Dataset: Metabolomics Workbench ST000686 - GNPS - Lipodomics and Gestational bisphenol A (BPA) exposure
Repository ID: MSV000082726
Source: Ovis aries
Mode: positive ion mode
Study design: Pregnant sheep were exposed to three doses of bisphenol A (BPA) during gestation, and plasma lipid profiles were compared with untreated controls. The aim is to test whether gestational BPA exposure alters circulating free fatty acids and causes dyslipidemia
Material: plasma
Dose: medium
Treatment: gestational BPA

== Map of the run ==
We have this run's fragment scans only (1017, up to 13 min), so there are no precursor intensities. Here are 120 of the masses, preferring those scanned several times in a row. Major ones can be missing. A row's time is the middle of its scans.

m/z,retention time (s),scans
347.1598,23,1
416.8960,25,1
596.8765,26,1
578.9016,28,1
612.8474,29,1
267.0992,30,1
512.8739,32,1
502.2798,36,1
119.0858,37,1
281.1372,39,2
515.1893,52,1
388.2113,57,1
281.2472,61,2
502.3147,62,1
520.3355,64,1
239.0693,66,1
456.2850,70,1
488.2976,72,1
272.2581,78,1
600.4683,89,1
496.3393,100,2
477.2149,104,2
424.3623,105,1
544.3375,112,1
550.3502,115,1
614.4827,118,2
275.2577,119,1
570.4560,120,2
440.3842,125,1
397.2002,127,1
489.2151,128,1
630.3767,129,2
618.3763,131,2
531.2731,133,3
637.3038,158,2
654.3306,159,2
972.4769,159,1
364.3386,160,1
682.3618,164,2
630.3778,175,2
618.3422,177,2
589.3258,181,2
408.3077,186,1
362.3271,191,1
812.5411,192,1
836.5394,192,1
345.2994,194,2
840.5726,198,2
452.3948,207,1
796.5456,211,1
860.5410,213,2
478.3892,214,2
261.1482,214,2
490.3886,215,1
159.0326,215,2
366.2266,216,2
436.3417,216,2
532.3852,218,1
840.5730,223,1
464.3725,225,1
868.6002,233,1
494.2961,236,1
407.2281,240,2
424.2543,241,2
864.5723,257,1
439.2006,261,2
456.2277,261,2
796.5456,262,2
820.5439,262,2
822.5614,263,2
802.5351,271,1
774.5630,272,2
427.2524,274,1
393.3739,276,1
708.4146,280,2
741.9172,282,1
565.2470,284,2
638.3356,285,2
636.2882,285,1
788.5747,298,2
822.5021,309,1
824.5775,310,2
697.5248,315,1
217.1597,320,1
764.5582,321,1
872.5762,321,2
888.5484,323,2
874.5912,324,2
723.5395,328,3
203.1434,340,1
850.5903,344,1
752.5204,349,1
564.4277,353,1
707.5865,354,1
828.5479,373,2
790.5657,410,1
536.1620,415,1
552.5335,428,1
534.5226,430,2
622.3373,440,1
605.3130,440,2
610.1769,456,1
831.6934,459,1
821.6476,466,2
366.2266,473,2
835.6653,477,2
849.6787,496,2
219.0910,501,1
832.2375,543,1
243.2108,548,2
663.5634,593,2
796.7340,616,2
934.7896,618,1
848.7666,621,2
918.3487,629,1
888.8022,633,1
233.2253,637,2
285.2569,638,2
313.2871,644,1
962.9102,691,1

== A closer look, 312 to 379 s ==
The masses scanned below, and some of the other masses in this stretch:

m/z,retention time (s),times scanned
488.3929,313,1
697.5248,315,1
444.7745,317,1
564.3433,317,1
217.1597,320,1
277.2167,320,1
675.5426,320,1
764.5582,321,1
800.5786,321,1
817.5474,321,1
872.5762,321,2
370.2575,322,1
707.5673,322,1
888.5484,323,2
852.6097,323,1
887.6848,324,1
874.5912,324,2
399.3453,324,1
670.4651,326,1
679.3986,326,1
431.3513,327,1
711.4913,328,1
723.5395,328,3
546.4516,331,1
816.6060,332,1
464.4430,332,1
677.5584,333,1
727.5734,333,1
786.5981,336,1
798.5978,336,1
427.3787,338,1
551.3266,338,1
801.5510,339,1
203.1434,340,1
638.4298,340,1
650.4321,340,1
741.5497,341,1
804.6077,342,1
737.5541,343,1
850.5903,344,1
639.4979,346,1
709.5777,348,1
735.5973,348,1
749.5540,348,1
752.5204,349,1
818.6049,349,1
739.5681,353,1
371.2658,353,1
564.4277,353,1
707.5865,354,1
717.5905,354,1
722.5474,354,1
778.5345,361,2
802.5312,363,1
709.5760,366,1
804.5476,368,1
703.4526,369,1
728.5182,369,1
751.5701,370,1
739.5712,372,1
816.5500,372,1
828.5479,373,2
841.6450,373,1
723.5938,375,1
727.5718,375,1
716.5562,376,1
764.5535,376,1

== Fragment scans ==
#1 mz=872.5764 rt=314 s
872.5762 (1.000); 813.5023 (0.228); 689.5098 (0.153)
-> Probably PC 40:6;O, C48H84NO9P, as [M+Na]+. Confidence 0.83.
Peaks:
813.5023 C45H75NaO9P+ (C3H9N lost)
872.5762 precursor

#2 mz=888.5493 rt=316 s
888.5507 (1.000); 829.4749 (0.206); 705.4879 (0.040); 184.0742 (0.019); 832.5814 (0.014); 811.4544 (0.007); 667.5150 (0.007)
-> Appears at about the same time as scan 1, and the two masses fit one molecule, C48H84NO9P, as [M+Na]+ there and [M+K]+ here. Probably PC 40:6;O, C48H84NO9P, as [M+K]+. This ion alone may not settle the call. Confidence 0.74.
Peaks:
829.4749 C45H75KO9P+ (C3H9N lost)
832.5814 C48H83NO8P+ (HKO lost)
888.5507 precursor

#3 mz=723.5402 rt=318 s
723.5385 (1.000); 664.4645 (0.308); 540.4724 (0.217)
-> A weak lead: SM 34:2;O2, C39H77N2O6P, [M+Na]+. Confidence 0.55.
Peaks:
664.4645 C36H68NNaO6P+ (C3H9N lost)
723.5385 precursor

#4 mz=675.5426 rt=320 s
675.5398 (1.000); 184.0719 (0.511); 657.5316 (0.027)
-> SM 32:1;O2, C37H75N2O6P, [M+H]+; sphingomyelin by its class-specific fragments. Sum composition; the individual chains are not resolved.
Peaks:
184.0719 C5H15NO4P+
657.5316 C37H74N2O5P+ (H2O lost)
675.5398 precursor

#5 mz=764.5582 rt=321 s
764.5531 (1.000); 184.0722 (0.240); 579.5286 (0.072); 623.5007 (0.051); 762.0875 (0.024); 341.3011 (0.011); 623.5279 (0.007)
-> Lipid: PC O-36:6 (C44H78NO7P, [M+H]+).
Peaks:
184.0722 C5H15NO4P+
764.5531 precursor

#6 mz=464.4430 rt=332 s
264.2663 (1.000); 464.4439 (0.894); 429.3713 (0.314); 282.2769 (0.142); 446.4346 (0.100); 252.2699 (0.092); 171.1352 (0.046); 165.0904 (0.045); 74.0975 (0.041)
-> Fragments are those of a ceramide. Mass fits Cer 18:1;O2/12:0, C30H59NO3, as [M+H-H2O]+. Double-bond positions are not determined.
Peaks:
165.0904 C10H13O2+
264.2663 C18H34N+
282.2769 C18H36NO+ (C12H22O lost)
446.4346 C30H56NO+ (H2O lost)
464.4439 precursor

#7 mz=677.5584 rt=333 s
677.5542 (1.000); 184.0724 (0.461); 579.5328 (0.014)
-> sphingomyelin; SM 32:0;O2; C37H77N2O6P; [M+H]+.
Peaks:
184.0724 C5H15NO4P+
677.5542 precursor

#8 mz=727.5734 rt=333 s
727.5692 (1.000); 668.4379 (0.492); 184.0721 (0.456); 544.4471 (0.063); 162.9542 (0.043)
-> Lipid: SM 36:3;O2 (C41H79N2O6P, [M+H]+). Sum composition; the individual chains are not resolved.
Peaks:
162.9542 C2N2O5P+
184.0721 C5H15NO4P+
544.4471 C31H63NO4P+ (C10H17NO2 lost)
727.5692 precursor

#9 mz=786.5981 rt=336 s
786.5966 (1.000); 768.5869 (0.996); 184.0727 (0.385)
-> Ion formula C44H85NO8P+; adduct and structure open. Confidence 0.90. Likely class: Glycerophospholipids.
Peaks:
184.0727 C5H15NO4P+
768.5869 C44H83NO7P+ (H2O lost)
786.5966 precursor

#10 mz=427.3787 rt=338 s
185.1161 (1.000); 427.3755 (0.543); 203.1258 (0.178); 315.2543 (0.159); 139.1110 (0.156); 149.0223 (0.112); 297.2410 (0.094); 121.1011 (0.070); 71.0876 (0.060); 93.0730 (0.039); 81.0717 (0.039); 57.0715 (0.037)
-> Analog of Di(2-ethylhexyl) adipate (CCCCC(CC)COC(=O)CCCCC(=O)OCC(CC)CCCC); mass difference +56.0626, +C4H8. 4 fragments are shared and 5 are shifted. Likely C26H50O4, observed as [M+H]+. The scaffold is a hypothesis.
Peaks:
185.1161 C10H17O3+
203.1258 C10H19O4+
297.2410 C18H33O3+ (C8H18O lost)
427.3755 precursor

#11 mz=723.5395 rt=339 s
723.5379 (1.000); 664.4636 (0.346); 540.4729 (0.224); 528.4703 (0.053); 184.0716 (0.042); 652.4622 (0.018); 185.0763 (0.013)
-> A weak lead: SM 34:2;O2, C39H77N2O6P, [M+Na]+. Confidence 0.54.
Peaks:
528.4703 C33H63NNaO2+ (C6H14NO4P lost)
652.4622 C35H68NNaO6P+ (C4H9N lost)
664.4636 C36H68NNaO6P+ (C3H9N lost)
723.5379 precursor

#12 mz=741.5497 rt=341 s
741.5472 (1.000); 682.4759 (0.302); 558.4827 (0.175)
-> C39H79N2NaO7P+; most likely C39H79N2O7P as [M+Na]+. No structure assigned. Confidence 0.96. Likely class: Sphingolipids.
Peaks:
682.4759 C36H70NNaO7P+ (C3H9N lost)
741.5472 precursor

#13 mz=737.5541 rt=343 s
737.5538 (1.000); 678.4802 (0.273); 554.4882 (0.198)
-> C40H79N2NaO6P+; most likely C40H79N2O6P as [M+Na]+. No structure assigned. Confidence 0.99.
Peaks:
678.4802 C37H70NNaO6P+ (C3H9N lost)
737.5538 precursor

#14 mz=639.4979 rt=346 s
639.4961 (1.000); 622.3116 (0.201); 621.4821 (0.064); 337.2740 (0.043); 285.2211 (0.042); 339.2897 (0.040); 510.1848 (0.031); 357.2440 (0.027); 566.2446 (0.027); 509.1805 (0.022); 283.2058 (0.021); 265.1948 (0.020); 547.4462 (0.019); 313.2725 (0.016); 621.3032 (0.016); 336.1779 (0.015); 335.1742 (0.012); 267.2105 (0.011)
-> Tentative composition C41H67O5+.

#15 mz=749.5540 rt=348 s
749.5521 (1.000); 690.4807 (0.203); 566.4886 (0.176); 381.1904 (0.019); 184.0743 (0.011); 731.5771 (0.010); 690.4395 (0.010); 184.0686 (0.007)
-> C41H79N2NaO6P+; most likely C41H79N2O6P as [M+Na]+. No structure assigned. Confidence 0.98. Likely class: Sphingolipids.
Peaks:
690.4807 C38H70NNaO6P+ (C3H9N lost)
749.5521 precursor

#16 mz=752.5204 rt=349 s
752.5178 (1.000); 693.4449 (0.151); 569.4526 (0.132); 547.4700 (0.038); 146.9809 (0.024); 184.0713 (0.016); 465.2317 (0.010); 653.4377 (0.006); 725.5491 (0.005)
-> C40H76NNaO8P+; most likely C40H76NO8P as [M+Na]+. No structure assigned. Confidence 0.96. Likely class: Glycerophospholipids.
Peaks:
146.9809 C2H5NaO4P+
693.4449 C37H67NaO8P+ (C3H9N lost)
752.5178 precursor

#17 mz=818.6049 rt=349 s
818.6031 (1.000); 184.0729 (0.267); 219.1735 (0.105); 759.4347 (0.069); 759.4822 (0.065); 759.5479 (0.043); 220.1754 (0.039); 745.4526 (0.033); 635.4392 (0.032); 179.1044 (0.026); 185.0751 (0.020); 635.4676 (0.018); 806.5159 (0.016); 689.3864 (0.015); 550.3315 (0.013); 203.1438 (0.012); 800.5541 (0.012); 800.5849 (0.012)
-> ether phosphatidylcholine; PC O-40:7; C48H84NO7P; [M+H]+. Sum composition; the individual chains are not resolved.
Peaks:
184.0729 C5H15NO4P+
203.1438 C14H19O+
219.1735 C15H23O+
635.4392 C37H64O6P+ (C11H21NO lost)
818.6031 precursor

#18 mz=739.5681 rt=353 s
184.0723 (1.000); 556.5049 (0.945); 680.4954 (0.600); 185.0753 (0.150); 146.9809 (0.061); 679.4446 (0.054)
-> Ion formula C40H81N2NaO6P+; adduct and structure open. Confidence 0.98.
Peaks:
146.9809 C2H5NaO4P+
680.4954 C37H72NNaO6P+ (C3H9N lost)

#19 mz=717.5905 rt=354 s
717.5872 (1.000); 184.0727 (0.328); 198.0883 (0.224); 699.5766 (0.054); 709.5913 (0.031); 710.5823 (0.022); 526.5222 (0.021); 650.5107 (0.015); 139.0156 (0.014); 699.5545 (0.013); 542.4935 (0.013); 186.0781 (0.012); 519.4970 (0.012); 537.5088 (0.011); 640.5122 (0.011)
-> SM 35:1;O2, C40H81N2O6P, [M+H]+; sphingomyelin by its class-specific fragments. Only the total of carbons and double bonds is known.
Peaks:
139.0156 C3H8O4P+
184.0727 C5H15NO4P+
198.0883 C6H17NO4P+
699.5766 C40H80N2O5P+ (H2O lost)
717.5872 precursor

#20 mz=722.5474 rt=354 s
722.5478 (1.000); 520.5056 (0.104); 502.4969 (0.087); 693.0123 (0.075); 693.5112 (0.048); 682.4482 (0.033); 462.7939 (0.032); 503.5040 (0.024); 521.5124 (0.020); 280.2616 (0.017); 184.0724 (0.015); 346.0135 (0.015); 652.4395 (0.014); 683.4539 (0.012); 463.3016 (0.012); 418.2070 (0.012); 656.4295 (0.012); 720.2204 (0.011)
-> Probably PC O-34:4, C42H78NO7P, as [M+H-H2O]+. This scan alone may not settle the call. Confidence 0.75.
Peaks:
184.0724 C5H15NO4P+
280.2616 C18H34NO+
502.4969 C34H64NO+
520.5056 C34H66NO2+
693.5112 C40H72NO6P+•
722.5478 precursor

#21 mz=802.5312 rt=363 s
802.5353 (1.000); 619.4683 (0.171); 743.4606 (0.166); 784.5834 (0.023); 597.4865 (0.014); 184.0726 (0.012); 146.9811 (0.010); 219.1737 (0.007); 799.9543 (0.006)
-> Probably PC 36:5, C44H78NO8P, as [M+Na]+. Confidence 0.86.
Peaks:
146.9811 C2H5NaO4P+
743.4606 C41H69NaO8P+ (C3H9N lost)
802.5353 precursor

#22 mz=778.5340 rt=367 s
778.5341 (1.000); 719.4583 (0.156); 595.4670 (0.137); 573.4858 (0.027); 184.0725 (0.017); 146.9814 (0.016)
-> Tentative composition C42H78NNaO8P+. Confidence 0.51. Likely class: Glycerophospholipids.
Peaks:
146.9814 C2H5NaO4P+
719.4583 C39H69NaO8P+ (C3H9N lost)
778.5341 precursor

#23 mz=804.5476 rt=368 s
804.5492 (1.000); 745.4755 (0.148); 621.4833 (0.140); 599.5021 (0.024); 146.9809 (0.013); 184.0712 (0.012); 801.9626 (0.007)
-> C44H80NNaO8P+; most likely C44H80NO8P as [M+Na]+. No structure assigned. Confidence 0.74. Likely class: Glycerophospholipids.
Peaks:
146.9809 C2H5NaO4P+
745.4755 C41H71NaO8P+ (C3H9N lost)
804.5492 precursor

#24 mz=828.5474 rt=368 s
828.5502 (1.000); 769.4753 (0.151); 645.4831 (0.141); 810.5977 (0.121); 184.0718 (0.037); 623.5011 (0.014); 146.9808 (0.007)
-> C46H80NNaO8P+; most likely C46H80NO8P as [M+Na]+. No structure assigned. Confidence 0.89. Likely class: Glycerophospholipids.
Peaks:
146.9808 C2H5NaO4P+
769.4753 C43H71NaO8P+ (C3H9N lost)
828.5502 precursor

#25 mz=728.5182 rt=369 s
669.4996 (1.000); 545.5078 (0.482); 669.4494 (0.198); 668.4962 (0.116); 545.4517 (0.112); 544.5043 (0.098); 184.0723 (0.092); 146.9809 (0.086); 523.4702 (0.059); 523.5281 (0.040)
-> Tentative composition C38H76NNaO8P+. This ion alone may not settle the call.

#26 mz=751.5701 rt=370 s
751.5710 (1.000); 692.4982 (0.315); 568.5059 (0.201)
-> Probably SM 36:2;O2, C41H81N2O6P, as [M+Na]+. Confidence 0.82.
Peaks:
692.4982 C38H72NNaO6P+ (C3H9N lost)
751.5710 precursor

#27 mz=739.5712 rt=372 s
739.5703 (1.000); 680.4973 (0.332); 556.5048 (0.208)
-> C40H81N2NaO6P+; most likely C40H81N2O6P as [M+Na]+. No structure assigned. Confidence 0.88. Likely class: Sphingolipids.
Peaks:
680.4973 C37H72NNaO6P+ (C3H9N lost)
739.5703 precursor

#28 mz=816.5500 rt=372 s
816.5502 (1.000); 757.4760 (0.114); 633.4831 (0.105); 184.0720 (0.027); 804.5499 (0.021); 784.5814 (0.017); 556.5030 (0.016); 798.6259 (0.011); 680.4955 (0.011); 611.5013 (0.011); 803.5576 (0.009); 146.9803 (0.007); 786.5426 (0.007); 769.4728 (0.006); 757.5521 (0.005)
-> C45H80NNaO8P+; most likely C45H80NO8P as [M+Na]+. No structure assigned. Confidence 0.85. Likely class: Glycerophospholipids.
Peaks:
146.9803 C2H5NaO4P+
556.5030 C35H67NNaO2+
757.4760 C42H71NaO8P+ (C3H9N lost)
786.5426 C44H78NNaO7P+ (CH2O lost)
816.5502 precursor

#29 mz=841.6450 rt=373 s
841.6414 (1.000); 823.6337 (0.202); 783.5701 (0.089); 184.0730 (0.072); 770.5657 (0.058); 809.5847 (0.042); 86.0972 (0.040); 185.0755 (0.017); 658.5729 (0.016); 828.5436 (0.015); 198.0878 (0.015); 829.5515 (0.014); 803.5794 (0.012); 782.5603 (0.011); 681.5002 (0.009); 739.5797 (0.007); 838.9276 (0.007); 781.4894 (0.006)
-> Losses from the precursor: H2O to 823.6337. Small ions: 86.0972 C5H12N+. No confident formula. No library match.

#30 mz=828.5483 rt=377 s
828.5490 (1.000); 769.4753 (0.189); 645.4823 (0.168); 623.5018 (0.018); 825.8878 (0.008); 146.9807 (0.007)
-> C46H80NNaO8P+; most likely C46H80NO8P as [M+Na]+. No structure assigned. Confidence 0.92. Likely class: Glycerophospholipids.
Peaks:
769.4753 C43H71NaO8P+ (C3H9N lost)
828.5490 precursor

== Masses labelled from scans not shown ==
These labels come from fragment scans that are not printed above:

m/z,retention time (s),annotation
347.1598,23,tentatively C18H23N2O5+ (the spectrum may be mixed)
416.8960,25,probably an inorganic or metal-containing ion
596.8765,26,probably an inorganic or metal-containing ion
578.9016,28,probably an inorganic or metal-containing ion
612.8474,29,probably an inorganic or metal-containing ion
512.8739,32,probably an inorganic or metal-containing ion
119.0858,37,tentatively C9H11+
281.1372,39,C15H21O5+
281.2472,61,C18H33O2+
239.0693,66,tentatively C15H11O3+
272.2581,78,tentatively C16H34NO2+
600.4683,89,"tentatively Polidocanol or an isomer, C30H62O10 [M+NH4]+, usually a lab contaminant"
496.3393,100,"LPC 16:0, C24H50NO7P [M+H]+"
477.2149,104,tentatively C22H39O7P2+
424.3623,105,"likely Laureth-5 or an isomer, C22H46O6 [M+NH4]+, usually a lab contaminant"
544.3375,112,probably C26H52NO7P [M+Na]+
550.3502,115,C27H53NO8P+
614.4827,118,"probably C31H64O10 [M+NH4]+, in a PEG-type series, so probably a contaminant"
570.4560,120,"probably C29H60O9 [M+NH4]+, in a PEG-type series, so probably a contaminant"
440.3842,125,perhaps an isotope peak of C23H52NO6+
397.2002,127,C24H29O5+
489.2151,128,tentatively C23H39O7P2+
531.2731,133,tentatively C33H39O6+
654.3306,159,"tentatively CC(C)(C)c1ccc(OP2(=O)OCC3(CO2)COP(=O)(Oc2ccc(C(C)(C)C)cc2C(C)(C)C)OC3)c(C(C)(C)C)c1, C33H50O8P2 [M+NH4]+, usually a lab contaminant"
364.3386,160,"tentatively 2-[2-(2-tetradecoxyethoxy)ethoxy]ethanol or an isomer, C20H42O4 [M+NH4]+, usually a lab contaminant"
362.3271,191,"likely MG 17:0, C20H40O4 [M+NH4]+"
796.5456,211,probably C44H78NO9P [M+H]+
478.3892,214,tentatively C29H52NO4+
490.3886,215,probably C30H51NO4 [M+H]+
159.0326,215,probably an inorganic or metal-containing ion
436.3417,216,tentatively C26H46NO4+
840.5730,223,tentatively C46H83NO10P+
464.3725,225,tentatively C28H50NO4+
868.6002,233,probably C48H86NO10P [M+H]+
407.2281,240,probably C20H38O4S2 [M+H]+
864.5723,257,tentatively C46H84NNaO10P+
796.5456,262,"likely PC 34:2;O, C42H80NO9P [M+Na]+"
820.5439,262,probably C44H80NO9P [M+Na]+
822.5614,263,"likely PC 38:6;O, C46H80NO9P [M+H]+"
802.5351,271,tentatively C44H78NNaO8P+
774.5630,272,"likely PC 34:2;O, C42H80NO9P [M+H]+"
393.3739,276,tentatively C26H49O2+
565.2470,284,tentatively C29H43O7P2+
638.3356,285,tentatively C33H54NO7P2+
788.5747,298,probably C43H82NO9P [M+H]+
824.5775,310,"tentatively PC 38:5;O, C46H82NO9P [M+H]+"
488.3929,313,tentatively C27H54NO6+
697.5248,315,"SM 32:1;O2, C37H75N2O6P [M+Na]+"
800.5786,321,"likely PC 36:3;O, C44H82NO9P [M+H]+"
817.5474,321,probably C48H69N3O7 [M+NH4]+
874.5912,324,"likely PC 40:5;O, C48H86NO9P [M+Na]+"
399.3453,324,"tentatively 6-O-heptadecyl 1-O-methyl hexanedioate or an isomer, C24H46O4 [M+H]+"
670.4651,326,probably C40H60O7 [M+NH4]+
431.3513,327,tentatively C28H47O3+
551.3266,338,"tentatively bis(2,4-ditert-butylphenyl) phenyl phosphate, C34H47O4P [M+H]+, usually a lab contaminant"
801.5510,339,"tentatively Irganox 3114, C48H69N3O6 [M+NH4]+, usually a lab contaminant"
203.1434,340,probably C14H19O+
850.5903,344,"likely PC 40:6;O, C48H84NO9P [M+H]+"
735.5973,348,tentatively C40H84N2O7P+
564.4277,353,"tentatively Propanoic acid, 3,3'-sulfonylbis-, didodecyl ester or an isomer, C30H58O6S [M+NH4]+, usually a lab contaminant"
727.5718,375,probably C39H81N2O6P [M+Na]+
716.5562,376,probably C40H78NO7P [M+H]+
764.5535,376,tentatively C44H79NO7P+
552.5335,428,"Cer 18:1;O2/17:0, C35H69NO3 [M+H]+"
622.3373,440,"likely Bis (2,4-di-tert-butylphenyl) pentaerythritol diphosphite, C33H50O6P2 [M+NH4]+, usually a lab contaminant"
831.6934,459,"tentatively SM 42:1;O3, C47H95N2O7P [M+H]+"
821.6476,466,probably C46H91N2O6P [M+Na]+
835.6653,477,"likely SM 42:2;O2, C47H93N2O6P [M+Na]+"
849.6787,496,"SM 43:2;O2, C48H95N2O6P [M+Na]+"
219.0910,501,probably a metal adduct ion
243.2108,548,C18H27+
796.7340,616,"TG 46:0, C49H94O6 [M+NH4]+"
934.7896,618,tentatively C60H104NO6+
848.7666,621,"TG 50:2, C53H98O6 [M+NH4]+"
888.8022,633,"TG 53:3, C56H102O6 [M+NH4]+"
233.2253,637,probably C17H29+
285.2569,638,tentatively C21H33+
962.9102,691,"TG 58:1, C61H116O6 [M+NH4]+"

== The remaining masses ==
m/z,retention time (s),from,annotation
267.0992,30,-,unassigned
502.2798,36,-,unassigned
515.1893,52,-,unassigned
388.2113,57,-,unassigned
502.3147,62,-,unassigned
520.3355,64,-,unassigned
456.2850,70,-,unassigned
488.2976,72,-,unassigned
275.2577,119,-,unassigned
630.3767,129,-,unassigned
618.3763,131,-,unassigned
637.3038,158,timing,"probably [M+H]+ of the molecule that gives 654.3306 (C33H50O8P2), usually a lab contaminant"
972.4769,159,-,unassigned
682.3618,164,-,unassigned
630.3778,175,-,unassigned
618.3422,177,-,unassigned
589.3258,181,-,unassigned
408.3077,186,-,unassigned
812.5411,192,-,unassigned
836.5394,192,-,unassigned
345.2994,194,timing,probably [M+H]+ of the molecule that gives 362.3271 (likely MG 17:0)
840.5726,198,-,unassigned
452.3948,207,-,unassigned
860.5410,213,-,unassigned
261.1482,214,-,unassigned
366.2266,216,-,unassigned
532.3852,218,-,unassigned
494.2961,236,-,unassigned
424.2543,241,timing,probably [M+NH4]+ of the molecule that gives 407.2281 (C20H38O4S2)
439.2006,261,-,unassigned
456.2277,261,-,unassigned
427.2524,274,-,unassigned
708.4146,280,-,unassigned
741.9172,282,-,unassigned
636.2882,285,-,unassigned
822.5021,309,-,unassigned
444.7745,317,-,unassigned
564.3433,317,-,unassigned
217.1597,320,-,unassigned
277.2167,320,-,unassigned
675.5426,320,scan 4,"SM 32:1;O2, C37H75N2O6P [M+H]+"
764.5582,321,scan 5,"PC O-36:6, C44H78NO7P [M+H]+"
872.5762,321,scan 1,"likely PC 40:6;O, C48H84NO9P [M+Na]+"
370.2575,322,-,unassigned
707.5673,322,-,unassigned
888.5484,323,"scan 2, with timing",probably [M+K]+ of the molecule that gives 872.5762 (likely PC 40:6;O)
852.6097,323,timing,probably [M+H]+ of the molecule that gives 874.5912 (likely PC 40:5;O)
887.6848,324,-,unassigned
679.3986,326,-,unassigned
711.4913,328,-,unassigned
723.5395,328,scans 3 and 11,"tentatively SM 34:2;O2, C39H77N2O6P [M+Na]+"
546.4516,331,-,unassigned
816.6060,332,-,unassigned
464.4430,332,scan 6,"Cer 18:1;O2/12:0, C30H59NO3 [M+H-H2O]+"
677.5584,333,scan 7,"SM 32:0;O2, C37H77N2O6P [M+H]+"
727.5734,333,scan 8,"SM 36:3;O2, C41H79N2O6P [M+H]+"
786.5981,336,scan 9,C44H85NO8P+
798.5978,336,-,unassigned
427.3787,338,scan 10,probably C26H50O4 [M+H]+
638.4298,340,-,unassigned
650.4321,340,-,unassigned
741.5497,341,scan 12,probably C39H79N2O7P [M+Na]+
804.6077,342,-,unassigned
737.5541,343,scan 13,probably C40H79N2O6P [M+Na]+
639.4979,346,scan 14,tentatively C41H67O5+
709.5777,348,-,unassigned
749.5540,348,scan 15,probably C41H79N2O6P [M+Na]+
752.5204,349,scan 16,probably C40H76NO8P [M+Na]+
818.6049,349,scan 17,"PC O-40:7, C48H84NO7P [M+H]+"
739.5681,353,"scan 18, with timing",probably [M+Na]+ of the molecule that gives 717.5905 (SM 35:1;O2)
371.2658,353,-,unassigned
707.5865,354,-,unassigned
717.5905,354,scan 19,"SM 35:1;O2, C40H81N2O6P [M+H]+"
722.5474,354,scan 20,"likely PC O-34:4, C42H78NO7P [M+H-H2O]+"
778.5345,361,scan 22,tentatively C42H78NNaO8P+
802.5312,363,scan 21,"likely PC 36:5, C44H78NO8P [M+Na]+"
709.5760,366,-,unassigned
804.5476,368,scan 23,probably C44H80NO8P [M+Na]+
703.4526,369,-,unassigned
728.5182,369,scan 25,tentatively C38H76NNaO8P+
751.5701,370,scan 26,"likely SM 36:2;O2, C41H81N2O6P [M+Na]+"
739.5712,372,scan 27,probably C40H81N2O6P [M+Na]+
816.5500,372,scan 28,probably C45H80NO8P [M+Na]+
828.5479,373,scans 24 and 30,probably C46H80NO8P [M+Na]+
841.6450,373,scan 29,unassigned
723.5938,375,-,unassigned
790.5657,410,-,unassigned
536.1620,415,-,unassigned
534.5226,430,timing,probably [M+H-H2O]+ of the molecule that gives 552.5335 (Cer 18:1;O2/17:0)
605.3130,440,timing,"probably [M+H]+ of the molecule that gives 622.3373 (C33H50O6P2), usually a lab contaminant"
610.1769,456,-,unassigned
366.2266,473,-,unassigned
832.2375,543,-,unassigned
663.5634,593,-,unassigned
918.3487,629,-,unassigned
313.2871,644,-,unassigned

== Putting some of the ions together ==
- At 159 s, 2 masses probably come from one molecule, tentatively CC(C)(C)c1ccc(OP2(=O)OCC3(CO2)COP(=O)(Oc2ccc(C(C)(C)C)cc2C(C)(C)C)OC3)c(C(C)(C)C)c1 (C33H50O8P2), usually a lab contaminant: 654.3306 [M+NH4]+ and 637.3038 [M+H]+.
- At 191 s, 2 masses probably come from one molecule, likely MG 17:0 (C20H40O4): 362.3271 [M+NH4]+ and 345.2994 [M+H]+.
- At 240 s, 2 masses probably come from one molecule, C20H38O4S2: 407.2281 [M+H]+ and 424.2543 [M+NH4]+.
- At 321 s, 2 masses probably come from one molecule, likely PC 40:6;O (C48H84NO9P): 872.5762 [M+Na]+ and 888.5484 [M+K]+.
- At 324 s, 2 masses probably come from one molecule, likely PC 40:5;O (C48H86NO9P): 874.5912 [M+Na]+ and 852.6097 [M+H]+.
- At 354 s, 2 masses probably come from one molecule, SM 35:1;O2 (C40H81N2O6P): 717.5905 [M+H]+ and 739.5681 [M+Na]+.
- At 428 s, 2 masses probably come from one molecule, Cer 18:1;O2/17:0 (C35H69NO3): 552.5335 [M+H]+ and 534.5226 [M+H-H2O]+.
- At 440 s, 2 masses probably come from one molecule, likely Bis (2,4-di-tert-butylphenyl) pentaerythritol diphosphite (C33H50O6P2), usually a lab contaminant: 622.3373 [M+NH4]+ and 605.3130 [M+H]+.